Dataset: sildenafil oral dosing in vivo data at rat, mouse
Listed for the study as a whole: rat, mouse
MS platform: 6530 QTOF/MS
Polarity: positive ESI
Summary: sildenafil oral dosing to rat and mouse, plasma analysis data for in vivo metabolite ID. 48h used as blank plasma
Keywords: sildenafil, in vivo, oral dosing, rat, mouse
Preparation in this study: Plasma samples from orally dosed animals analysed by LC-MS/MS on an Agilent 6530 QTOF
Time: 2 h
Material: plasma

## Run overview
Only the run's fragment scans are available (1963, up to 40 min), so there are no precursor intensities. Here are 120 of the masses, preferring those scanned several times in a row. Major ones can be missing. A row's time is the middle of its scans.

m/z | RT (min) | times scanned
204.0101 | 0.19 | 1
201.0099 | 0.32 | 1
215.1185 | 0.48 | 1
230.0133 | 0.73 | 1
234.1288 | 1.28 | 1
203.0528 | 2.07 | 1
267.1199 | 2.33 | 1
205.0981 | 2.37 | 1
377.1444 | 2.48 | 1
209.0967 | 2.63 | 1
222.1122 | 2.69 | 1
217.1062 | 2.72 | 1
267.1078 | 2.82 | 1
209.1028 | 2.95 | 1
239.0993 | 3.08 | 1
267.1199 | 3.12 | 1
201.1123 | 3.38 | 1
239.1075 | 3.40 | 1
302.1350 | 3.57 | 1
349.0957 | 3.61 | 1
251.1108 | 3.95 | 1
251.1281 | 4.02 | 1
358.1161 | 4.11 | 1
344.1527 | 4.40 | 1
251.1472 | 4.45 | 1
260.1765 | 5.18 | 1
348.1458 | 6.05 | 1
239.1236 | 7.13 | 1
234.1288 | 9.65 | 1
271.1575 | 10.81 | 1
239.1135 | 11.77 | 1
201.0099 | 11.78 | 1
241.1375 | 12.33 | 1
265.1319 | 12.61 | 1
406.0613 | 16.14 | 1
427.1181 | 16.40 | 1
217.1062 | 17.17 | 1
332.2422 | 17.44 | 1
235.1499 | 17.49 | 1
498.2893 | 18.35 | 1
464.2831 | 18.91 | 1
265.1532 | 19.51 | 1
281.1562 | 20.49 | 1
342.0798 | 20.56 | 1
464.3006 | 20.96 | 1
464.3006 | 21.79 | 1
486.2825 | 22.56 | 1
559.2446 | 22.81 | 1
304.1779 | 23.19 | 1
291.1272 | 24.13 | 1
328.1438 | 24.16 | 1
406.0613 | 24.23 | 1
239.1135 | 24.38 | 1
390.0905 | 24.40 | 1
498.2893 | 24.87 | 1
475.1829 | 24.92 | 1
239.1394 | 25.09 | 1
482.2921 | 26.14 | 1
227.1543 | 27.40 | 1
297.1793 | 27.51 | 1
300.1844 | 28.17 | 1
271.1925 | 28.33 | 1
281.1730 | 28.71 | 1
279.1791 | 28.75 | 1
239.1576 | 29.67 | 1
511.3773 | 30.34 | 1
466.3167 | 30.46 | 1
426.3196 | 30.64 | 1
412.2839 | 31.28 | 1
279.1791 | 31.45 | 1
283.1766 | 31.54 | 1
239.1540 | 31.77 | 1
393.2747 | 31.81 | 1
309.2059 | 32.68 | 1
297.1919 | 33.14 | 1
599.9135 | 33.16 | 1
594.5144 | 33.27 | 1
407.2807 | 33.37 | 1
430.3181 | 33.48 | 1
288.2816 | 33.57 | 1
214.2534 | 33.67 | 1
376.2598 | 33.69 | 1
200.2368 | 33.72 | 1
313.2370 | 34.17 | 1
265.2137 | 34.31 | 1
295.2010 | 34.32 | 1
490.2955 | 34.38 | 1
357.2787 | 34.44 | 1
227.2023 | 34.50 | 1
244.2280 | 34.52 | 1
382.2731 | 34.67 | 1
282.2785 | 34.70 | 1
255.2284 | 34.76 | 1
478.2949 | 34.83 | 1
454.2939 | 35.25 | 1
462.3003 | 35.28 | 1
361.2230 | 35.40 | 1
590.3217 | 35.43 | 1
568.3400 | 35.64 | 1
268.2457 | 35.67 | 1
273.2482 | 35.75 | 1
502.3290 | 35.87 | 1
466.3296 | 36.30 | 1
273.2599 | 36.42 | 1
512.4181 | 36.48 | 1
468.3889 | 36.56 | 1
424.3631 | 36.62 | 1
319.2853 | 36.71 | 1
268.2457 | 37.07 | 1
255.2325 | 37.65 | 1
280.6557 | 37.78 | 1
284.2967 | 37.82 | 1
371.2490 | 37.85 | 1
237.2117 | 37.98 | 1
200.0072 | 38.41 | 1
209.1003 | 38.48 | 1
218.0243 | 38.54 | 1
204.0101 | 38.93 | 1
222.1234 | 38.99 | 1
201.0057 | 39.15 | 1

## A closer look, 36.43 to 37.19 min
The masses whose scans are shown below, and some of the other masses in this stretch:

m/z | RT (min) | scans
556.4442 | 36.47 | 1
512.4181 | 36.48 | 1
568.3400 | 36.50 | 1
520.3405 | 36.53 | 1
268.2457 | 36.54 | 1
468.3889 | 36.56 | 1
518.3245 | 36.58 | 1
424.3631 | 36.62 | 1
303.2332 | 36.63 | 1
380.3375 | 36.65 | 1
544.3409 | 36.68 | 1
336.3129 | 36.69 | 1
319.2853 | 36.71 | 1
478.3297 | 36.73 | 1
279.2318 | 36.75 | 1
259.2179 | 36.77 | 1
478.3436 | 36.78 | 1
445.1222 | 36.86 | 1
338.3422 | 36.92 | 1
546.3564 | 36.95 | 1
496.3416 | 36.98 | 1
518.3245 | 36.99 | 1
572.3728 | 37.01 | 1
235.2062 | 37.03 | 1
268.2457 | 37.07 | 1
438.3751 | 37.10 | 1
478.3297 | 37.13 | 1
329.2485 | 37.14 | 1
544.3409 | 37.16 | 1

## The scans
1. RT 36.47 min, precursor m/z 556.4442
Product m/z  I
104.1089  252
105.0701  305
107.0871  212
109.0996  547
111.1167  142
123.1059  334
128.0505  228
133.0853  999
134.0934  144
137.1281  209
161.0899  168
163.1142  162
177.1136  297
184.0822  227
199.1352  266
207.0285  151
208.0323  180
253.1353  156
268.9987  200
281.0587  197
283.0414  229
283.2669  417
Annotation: Best ion formula, uncertain: C28H62NO9+. A better scan would help confirm this.

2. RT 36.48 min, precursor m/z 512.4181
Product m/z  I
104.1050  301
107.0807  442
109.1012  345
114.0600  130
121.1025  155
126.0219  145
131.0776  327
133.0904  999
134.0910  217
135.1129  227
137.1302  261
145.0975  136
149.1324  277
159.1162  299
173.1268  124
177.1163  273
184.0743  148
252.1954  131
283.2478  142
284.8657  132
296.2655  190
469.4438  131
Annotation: By mass alone: 159.1162 C12H15+, 149.1324 C11H17+, 109.1012 C8H13+, 107.0807 C3H11N2O2+. Formula: undetermined. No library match.

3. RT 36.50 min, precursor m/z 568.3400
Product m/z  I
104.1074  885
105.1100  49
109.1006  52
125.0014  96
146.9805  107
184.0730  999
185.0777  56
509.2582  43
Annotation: C30H51NO7P+; most likely C30H50NO7P as [M+H]+. No structure assigned. Likely class: Glycerophospholipids.
Assigned peaks:
  m/z 184.0730 C5H15NO4P+
  m/z 109.1006 C8H13+
  m/z 104.1074 C5H14NO+

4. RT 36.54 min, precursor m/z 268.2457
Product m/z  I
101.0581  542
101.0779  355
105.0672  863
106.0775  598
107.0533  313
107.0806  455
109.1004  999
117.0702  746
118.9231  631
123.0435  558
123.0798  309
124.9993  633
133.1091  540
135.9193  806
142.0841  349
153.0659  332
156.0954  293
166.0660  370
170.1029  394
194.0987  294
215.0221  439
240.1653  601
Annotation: Formula: undetermined. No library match.

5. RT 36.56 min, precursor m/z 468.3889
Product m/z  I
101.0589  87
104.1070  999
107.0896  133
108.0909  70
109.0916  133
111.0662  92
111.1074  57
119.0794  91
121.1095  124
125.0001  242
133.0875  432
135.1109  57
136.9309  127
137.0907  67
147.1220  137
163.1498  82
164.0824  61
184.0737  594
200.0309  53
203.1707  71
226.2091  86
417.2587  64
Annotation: By mass alone: 111.0662 C4H7N4+, 104.1070 C5H14NO+. Possible markers: 104.1070 (choline). Formula: undetermined. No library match.

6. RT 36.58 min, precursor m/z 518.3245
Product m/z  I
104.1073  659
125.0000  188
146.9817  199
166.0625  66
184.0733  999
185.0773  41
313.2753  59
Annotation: C26H49NO7P+; most likely C26H48NO7P as [M+H]+. No structure assigned. Likely class: Glycerophospholipids. A better scan would help confirm this.
Assigned peaks:
  m/z 313.2753 C19H37O3+
  m/z 184.0733 C5H15NO4P+
  m/z 166.0625 C5H13NO3P+
  m/z 125.0000 C2H6O4P+
  m/z 104.1073 C5H14NO+

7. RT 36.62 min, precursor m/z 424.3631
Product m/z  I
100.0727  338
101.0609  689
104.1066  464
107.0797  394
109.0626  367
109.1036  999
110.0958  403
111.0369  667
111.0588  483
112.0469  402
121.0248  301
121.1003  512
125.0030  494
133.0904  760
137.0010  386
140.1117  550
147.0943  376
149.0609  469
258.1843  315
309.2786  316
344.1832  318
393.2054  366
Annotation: By mass alone: 110.0958 C7H12N+, 104.1066 C5H14NO+. Possible markers: 104.1066 (choline). Formula: undetermined. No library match.

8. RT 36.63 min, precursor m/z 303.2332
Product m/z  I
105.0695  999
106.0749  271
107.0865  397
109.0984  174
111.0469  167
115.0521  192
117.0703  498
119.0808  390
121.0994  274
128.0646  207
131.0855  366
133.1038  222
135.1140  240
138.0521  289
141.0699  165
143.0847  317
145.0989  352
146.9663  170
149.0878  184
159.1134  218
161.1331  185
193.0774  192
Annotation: The ion is C20H31O2+. Some main peaks are unassigned, so the spectrum may be mixed.

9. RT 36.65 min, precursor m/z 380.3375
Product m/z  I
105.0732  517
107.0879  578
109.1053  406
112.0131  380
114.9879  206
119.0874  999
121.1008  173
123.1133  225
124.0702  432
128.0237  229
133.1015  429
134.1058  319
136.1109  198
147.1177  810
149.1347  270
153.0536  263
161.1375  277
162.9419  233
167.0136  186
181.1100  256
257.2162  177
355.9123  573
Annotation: By mass alone: 147.1177 C11H15+, 133.1015 C10H13+, 121.1008 C9H13+. Formula: undetermined. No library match.

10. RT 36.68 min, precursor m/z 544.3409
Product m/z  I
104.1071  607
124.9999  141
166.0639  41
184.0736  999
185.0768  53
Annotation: Lipid: LPC 20:4 (C28H50NO7P, [M+H]+). The chain is known only by its carbons and double bonds.
Assigned peaks:
  m/z 184.0736 C5H15NO4P+
  m/z 166.0639 C5H13NO3P+
  m/z 124.9999 C2H6O4P+
  m/z 104.1071 C5H14NO+

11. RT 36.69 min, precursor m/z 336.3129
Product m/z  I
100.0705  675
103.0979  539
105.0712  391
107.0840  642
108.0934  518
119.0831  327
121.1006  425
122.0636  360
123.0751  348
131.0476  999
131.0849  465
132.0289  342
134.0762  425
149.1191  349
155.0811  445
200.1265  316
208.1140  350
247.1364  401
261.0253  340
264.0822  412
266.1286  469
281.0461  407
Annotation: By mass alone: 131.0849 C10H11+, 121.1006 C9H13+, 103.0979 C3H11N4+. Formula: undetermined. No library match.

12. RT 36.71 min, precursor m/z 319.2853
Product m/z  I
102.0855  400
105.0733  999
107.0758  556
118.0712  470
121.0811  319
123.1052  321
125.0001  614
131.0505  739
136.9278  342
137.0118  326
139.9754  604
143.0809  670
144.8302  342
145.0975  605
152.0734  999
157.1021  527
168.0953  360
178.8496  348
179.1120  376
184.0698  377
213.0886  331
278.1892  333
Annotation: Formula: undetermined. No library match.

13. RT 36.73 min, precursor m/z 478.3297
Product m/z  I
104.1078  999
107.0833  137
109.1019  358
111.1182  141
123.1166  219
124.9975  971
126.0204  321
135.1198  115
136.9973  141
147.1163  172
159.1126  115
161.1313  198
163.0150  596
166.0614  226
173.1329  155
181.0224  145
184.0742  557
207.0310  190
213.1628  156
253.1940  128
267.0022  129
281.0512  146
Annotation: C24H49NO6P+; most likely C24H48NO6P as [M+H]+. No structure assigned. Likely class: Glycerophospholipids. A better scan would help confirm this.
Assigned peaks:
  m/z 213.1628 C16H21+
  m/z 184.0742 C5H15NO4P+
  m/z 173.1329 C13H17+
  m/z 163.0150 C5H8O4P+
  m/z 147.1163 C11H15+
  m/z 123.1166 C9H15+
  m/z 109.1019 C8H13+
  m/z 104.1078 C5H14NO+

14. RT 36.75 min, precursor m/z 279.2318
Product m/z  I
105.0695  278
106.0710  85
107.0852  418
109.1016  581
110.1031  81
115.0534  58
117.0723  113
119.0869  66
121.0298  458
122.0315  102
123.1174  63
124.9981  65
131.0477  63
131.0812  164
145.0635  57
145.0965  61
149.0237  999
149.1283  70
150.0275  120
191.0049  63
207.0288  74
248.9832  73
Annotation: C18H31O2+; most likely C18H30O2 as [M+H]+. No structure assigned.

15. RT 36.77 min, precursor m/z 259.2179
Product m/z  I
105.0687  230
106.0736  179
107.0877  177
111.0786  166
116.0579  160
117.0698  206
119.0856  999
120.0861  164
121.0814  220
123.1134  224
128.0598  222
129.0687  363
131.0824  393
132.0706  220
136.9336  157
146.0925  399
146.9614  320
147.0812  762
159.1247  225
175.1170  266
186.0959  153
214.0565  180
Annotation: By mass alone: 119.0856 C9H11+, 117.0698 C9H9+. Formula: undetermined. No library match.

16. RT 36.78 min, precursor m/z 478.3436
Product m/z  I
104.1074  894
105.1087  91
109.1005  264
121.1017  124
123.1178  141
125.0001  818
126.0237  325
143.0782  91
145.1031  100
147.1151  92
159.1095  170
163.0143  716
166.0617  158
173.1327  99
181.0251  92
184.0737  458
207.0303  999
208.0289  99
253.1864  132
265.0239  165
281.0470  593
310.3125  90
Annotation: By mass alone: 173.1327 C13H17+, 123.1178 C9H15+, 121.1017 C9H13+, 109.1005 C8H13+, 104.1074 C5H14NO+. Possible markers: 104.1074 (choline). Formula: undetermined. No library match.

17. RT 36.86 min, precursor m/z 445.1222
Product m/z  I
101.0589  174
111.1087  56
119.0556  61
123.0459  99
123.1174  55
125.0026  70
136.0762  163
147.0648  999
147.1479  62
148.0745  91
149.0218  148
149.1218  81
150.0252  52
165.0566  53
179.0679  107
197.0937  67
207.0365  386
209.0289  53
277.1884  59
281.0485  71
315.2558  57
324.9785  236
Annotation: Reads as siloxane background ion. A better scan would help confirm this.

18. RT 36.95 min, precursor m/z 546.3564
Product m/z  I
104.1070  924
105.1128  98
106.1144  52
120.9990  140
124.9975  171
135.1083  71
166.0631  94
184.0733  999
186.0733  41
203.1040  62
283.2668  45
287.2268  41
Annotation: [M+H]+ of LPC 20:3, C28H52NO7P (rule-based lipid annotation). Double-bond position and branching are not determined.
Assigned peaks:
  m/z 184.0733 C5H15NO4P+
  m/z 166.0631 C5H13NO3P+
  m/z 104.1070 C5H14NO+

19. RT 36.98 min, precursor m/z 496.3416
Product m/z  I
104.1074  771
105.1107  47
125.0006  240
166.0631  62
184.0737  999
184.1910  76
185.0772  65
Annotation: [M+H]+ of LPC 16:0, C24H50NO7P (rule-based lipid annotation).
Assigned peaks:
  m/z 184.0737 C5H15NO4P+
  m/z 166.0631 C5H13NO3P+
  m/z 125.0006 C2H6O4P+
  m/z 104.1074 C5H14NO+

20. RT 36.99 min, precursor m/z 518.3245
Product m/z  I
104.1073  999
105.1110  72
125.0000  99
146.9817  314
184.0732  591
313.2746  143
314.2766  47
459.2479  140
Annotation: Appears at about the same time as scan 19, and together they fit one molecule, C24H50NO7P, as [M+H]+ there and [M+Na]+ here. [M+Na]+ of C24H50NO7P. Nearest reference: LPC 16:0; the fit is partial. (lysophosphatidylcholine).
Assigned peaks:
  m/z 459.2479 C21H41NaO7P+ (loss of C3H9N)
  m/z 313.2746 C19H37O3+
  m/z 146.9817 C2H5NaO4P+
  m/z 104.1073 C5H14NO+

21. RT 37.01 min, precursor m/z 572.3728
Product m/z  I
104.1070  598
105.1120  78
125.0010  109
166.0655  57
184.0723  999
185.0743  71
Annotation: [M+H]+ of LPC 22:4, C30H54NO7P (rule-based lipid annotation).
Assigned peaks:
  m/z 184.0723 C5H15NO4P+
  m/z 166.0655 C12H8N+
  m/z 125.0010 C2H6O4P+
  m/z 104.1070 C5H14NO+

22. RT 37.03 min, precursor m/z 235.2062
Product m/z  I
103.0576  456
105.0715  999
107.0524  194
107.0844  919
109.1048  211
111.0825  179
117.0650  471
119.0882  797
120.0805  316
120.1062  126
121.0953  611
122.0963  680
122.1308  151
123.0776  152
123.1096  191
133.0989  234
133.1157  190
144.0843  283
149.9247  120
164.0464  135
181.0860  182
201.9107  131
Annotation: Formula: undetermined. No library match.

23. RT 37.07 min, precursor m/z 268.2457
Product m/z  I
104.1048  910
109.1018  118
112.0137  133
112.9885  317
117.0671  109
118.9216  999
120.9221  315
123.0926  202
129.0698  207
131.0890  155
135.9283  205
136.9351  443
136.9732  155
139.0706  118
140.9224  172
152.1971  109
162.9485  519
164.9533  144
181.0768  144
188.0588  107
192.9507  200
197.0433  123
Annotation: Formula: undetermined. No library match.

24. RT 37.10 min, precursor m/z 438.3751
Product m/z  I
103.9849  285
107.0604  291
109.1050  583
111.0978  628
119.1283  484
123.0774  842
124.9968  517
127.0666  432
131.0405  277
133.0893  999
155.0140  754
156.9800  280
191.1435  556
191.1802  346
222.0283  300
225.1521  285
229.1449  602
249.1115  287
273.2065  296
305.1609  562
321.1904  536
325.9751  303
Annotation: By mass alone: 119.1283 C4H15N4+, 107.0604 C6H7N2+. Formula: undetermined. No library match.

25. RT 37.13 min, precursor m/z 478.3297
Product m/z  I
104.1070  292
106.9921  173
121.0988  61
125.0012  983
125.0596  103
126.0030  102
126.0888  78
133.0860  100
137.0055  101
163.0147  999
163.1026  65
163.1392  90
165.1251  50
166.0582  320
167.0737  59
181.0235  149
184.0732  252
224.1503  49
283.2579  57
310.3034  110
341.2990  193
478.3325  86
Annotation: Best ion formula, uncertain: C24H49NO6P+. Likely class: Glycerophospholipids.
Assigned peaks:
  m/z 478.3325 C24H49NO6P+ (precursor)
  m/z 184.0732 C5H15NO4P+
  m/z 163.0147 C5H8O4P+
  m/z 125.0596 C7H9O2+
  m/z 104.1070 C5H14NO+

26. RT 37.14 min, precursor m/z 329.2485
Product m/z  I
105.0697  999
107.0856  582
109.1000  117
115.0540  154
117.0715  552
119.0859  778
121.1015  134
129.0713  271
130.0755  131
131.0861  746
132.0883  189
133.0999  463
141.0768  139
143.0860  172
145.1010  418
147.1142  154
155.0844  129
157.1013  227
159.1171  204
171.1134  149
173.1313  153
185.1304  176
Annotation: Best ion formula, uncertain: C22H33O2+.
Assigned peaks:
  m/z 159.1171 C12H15+
  m/z 157.1013 C12H13+
  m/z 145.1010 C11H13+
  m/z 143.0860 C11H11+
  m/z 131.0861 C10H11+
  m/z 121.1015 C9H13+
  m/z 119.0859 C9H11+
  m/z 115.0540 C9H7+
  m/z 107.0856 C8H11+
  m/z 105.0697 C8H9+

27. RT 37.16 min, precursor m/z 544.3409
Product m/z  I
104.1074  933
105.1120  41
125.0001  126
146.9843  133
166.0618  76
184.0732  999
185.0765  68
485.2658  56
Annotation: Tentatively the lipid LPC 20:4 (C28H50NO7P, [M+H]+).
Assigned peaks:
  m/z 485.2658 C25H42O7P+ (loss of C3H9N)
  m/z 184.0732 C5H15NO4P+
  m/z 166.0618 C5H13NO3P+
  m/z 146.9843 C4H4O4P+
  m/z 125.0001 C2H6O4P+
  m/z 104.1074 C5H14NO+

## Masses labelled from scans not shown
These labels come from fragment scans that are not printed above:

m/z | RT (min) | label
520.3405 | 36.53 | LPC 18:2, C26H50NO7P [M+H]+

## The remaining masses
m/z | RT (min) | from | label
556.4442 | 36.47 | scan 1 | tentatively C28H62NO9+, in a PEG-type series, so probably a contaminant
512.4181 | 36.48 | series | likely an ethoxylated polymer, in a series 44.026 Da apart in neutral mass
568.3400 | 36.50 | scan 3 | probably C30H50NO7P [M+H]+
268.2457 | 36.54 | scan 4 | no label
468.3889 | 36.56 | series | likely an ethoxylated polymer, in a series 44.026 Da apart in neutral mass
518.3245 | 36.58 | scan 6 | probably C26H48NO7P [M+H]+
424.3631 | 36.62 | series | likely an ethoxylated polymer, in a series 44.026 Da apart in neutral mass
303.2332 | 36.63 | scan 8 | probably C20H31O2+ (the spectrum may be mixed)
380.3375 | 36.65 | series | likely an ethoxylated polymer, in a series 44.026 Da apart in neutral mass
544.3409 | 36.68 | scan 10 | LPC 20:4, C28H50NO7P [M+H]+
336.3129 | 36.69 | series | likely an ethoxylated polymer, in a series 44.026 Da apart in neutral mass
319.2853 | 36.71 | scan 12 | no label
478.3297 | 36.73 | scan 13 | probably C24H48NO6P [M+H]+
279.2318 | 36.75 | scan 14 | probably C18H30O2 [M+H]+
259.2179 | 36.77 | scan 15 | no label
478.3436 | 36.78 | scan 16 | no label
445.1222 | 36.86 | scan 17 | probably a siloxane background ion
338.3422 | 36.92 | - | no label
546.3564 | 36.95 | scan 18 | LPC 20:3, C28H52NO7P [M+H]+
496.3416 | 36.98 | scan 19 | LPC 16:0, C24H50NO7P [M+H]+
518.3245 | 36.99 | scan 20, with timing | probably [M+Na]+ of the molecule that gives 496.3416 (LPC 16:0)
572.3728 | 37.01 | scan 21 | LPC 22:4, C30H54NO7P [M+H]+
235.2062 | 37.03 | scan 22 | no label
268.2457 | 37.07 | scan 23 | no label
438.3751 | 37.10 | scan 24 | no label
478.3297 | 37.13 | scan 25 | tentatively C24H49NO6P+
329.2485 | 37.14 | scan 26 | tentatively C22H33O2+
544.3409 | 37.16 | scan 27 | tentatively LPC 20:4, C28H50NO7P [M+H]+

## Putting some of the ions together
- At 36.98 min, 2 masses probably come from one molecule, LPC 16:0 (C24H50NO7P): 496.3416 [M+H]+ and 518.3245 [M+Na]+.